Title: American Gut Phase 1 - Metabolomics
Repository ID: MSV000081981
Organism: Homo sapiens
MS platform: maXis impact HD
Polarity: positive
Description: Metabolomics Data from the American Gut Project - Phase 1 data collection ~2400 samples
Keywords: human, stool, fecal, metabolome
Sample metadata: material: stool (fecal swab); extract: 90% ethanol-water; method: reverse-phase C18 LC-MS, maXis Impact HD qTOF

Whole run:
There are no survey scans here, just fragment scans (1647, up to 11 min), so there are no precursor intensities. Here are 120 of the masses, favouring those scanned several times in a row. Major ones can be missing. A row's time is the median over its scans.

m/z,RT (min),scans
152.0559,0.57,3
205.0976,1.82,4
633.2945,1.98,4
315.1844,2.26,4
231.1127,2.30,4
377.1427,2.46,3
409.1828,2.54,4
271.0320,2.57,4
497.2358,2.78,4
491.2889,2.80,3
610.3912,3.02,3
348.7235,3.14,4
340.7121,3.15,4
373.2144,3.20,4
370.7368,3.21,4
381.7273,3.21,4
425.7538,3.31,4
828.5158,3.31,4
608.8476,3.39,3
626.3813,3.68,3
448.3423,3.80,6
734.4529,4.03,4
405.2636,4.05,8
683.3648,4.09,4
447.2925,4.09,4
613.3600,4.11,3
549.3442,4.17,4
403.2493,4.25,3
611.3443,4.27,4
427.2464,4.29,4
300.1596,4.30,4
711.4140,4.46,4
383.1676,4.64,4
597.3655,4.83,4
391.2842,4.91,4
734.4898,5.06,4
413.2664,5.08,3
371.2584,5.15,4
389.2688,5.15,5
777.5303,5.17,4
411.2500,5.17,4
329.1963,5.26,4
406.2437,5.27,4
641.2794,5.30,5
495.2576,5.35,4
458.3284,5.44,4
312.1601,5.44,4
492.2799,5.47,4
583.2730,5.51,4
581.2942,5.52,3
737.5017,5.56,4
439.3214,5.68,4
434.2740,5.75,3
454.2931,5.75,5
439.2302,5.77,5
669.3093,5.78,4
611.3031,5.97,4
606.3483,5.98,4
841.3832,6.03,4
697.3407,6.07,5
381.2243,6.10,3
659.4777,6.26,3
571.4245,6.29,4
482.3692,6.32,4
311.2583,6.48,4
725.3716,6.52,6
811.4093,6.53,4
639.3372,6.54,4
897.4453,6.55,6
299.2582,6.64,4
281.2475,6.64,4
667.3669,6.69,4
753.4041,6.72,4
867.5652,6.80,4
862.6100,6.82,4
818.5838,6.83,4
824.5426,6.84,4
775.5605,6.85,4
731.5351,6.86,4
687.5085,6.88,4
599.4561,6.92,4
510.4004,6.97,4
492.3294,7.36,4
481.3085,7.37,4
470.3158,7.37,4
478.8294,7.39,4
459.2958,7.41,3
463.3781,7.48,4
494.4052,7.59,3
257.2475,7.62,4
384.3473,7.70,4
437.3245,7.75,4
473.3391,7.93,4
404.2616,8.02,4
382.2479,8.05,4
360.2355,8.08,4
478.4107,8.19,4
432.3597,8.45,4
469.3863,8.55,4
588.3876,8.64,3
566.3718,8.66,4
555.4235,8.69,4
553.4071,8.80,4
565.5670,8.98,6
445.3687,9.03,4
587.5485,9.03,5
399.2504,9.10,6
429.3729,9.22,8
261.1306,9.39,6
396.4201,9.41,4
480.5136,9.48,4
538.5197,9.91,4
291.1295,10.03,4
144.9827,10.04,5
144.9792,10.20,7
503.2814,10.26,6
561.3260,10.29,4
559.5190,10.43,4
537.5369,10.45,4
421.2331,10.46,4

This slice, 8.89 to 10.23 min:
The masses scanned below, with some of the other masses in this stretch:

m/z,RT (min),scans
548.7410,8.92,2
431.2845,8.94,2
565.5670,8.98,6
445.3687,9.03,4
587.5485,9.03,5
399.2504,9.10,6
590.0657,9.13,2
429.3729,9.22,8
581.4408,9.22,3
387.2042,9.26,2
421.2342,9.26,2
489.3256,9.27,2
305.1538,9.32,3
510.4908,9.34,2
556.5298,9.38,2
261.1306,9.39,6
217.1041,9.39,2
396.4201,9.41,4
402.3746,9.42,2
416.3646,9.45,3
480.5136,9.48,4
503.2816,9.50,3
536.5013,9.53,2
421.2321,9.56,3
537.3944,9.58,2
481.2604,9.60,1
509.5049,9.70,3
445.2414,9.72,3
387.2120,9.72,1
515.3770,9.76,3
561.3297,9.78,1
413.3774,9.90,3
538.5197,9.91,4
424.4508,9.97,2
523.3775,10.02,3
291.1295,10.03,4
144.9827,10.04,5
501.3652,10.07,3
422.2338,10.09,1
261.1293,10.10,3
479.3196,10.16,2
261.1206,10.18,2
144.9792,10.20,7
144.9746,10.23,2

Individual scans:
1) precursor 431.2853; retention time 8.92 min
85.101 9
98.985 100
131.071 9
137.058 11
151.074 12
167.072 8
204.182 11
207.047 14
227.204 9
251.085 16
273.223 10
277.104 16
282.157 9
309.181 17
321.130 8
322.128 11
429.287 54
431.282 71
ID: Small ions: 131.071 C6H11O3+, 85.101 C6H13+. No confident formula. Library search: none.

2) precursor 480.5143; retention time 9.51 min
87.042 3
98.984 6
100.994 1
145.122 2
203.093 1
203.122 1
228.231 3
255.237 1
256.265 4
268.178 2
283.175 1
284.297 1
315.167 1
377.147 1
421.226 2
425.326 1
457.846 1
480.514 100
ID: Tentative composition C32H66NO+. A better scan would help confirm this.

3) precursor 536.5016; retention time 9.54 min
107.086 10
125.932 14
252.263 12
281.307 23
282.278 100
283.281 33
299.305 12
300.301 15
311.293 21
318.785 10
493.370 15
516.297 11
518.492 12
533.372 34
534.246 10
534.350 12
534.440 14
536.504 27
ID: Tentative composition C34H66NO3+. Estimated probability 0.57.
Annotated peaks: 536.504 C34H66NO3+ precursor | 518.492 C34H64NO2+ loss of H2O | 311.293 C20H39O2+ | 282.278 C18H36NO+

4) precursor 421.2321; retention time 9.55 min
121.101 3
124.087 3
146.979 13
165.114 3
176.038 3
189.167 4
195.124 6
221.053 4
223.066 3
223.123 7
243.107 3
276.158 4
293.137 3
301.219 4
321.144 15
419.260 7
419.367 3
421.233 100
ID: Tentatively Tri(butoxyethyl)phosphate, CCCCOCCOP(=O)(OCCOCCCC)OCCOCCCC (C18H39O7P, [M+Na]+).

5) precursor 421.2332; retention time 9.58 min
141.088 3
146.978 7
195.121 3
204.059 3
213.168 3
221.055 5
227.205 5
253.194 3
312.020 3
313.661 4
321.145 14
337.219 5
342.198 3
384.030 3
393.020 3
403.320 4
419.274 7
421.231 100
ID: Tentative composition C18H39NaO7P+.

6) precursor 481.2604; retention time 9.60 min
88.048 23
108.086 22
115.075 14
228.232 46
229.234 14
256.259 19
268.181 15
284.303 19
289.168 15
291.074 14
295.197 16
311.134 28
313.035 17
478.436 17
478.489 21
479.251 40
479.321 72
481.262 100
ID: No confident formula. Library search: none.

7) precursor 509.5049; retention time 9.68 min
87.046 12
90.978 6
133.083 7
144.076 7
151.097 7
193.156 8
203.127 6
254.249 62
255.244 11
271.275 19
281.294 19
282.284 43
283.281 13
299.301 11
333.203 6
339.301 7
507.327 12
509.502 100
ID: Tentative composition C32H65N2O2+. A better scan would help confirm this.

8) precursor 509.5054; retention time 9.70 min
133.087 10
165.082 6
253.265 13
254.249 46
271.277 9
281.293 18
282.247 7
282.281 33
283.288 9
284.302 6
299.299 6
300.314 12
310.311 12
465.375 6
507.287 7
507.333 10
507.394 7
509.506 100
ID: Tentative composition C32H65N2O2+. A better scan would help confirm this.

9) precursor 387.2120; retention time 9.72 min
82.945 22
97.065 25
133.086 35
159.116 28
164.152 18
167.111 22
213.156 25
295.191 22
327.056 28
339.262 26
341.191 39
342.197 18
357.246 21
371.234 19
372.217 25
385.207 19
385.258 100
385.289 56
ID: Small ions: 159.116 C12H15+, 133.086 C6H13O3+, 97.065 C6H9O+. Often a marker: 133.086 (polyethylene glycol unit); isomers are possible. No confident formula. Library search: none.

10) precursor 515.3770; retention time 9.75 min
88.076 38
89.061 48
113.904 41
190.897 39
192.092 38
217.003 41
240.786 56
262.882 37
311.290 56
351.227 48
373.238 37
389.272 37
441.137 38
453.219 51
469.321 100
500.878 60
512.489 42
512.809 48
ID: Small ions: 89.061 C4H9O2+, 88.076 C4H10NO+. Often a marker: 89.061 (polyethylene glycol unit); isomers are possible. No confident formula. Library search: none.

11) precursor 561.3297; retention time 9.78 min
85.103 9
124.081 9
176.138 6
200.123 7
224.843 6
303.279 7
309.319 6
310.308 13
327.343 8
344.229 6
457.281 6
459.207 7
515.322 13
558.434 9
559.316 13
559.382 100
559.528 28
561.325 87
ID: Neutral losses: CH2O2 to 515.322. No confident formula. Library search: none.

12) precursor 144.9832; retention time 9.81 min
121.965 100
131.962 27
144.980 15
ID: Tentative composition C5H2N2NaS+. A better scan would help confirm this. Much of the strong signal is not assigned to this ion.

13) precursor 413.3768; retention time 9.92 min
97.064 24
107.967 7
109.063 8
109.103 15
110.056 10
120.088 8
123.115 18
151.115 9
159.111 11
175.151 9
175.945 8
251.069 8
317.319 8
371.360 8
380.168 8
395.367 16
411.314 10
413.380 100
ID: Composition C29H49O+; not identified further.

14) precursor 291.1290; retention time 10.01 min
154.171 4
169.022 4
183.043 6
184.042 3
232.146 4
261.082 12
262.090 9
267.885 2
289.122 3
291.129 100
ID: Composition C20H20P+; not identified further.

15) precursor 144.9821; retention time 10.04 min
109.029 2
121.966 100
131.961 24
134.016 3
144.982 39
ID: Reads as inorganic or metal-containing ion. Estimated probability 0.65.

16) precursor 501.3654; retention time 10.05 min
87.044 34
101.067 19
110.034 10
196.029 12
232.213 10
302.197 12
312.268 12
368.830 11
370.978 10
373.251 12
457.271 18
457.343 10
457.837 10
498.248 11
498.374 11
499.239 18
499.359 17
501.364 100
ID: Small ions: 110.034 C4H4N3O+, 87.044 C4H7O2+. No confident formula. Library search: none.

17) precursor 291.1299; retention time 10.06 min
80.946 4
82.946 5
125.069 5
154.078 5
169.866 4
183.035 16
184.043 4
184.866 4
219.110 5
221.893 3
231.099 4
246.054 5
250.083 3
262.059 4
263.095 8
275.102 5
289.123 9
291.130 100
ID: Likely Ethyltriphenylphosphonium, CC[P+](c1ccccc1)(c1ccccc1)c1ccccc1 (C20H20P, [M]+).

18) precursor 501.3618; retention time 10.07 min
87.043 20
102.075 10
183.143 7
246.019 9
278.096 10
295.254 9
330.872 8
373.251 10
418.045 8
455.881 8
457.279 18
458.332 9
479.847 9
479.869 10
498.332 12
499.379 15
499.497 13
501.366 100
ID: Small ions: 87.043 C4H7O2+. No confident formula. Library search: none.

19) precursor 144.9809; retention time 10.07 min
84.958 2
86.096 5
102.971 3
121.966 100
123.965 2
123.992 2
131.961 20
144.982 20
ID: Reads as inorganic or metal-containing ion. Estimated probability 0.80.

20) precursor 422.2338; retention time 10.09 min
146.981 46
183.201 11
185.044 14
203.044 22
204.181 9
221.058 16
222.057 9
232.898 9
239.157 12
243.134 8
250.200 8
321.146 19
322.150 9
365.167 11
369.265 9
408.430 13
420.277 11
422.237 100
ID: Tentative composition C18H39NaO7P+. The selected precursor is its M+1 isotope peak.

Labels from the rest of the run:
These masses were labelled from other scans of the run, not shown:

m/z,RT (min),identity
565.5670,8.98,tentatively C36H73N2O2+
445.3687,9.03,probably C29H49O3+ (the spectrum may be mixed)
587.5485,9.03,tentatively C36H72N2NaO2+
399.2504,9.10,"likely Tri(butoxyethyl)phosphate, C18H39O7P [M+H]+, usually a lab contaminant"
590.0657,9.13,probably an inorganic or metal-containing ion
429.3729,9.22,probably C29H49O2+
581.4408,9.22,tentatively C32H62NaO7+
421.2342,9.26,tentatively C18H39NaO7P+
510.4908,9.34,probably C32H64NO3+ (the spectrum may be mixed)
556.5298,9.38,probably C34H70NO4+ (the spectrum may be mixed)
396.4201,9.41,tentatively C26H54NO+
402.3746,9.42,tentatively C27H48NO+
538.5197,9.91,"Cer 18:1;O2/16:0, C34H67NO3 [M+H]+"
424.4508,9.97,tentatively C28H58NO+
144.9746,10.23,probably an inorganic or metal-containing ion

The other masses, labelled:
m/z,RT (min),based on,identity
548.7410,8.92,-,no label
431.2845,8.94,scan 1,no label
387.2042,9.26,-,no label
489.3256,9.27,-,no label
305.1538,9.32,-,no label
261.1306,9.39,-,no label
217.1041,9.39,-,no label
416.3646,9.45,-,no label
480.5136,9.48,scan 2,tentatively C32H66NO+
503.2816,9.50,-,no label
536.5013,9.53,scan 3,tentatively C34H66NO3+
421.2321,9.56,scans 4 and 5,"tentatively Tri(butoxyethyl)phosphate, C18H39O7P [M+Na]+, usually a lab contaminant"
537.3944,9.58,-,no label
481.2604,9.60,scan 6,no label
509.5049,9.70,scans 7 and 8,tentatively C32H65N2O2+
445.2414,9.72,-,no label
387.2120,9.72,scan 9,no label
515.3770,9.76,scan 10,no label
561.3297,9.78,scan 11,no label
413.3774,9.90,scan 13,probably C29H49O+
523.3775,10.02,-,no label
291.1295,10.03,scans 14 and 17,"likely Ethyltriphenylphosphonium, C20H20P [M]+, usually a lab contaminant"
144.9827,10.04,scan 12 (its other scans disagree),tentatively C5H2N2NaS+ (the spectrum may be mixed)
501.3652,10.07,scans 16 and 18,no label
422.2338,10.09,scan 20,perhaps an isotope peak of C18H39NaO7P+
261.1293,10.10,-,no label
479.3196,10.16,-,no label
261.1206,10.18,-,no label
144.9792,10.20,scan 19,probably an inorganic or metal-containing ion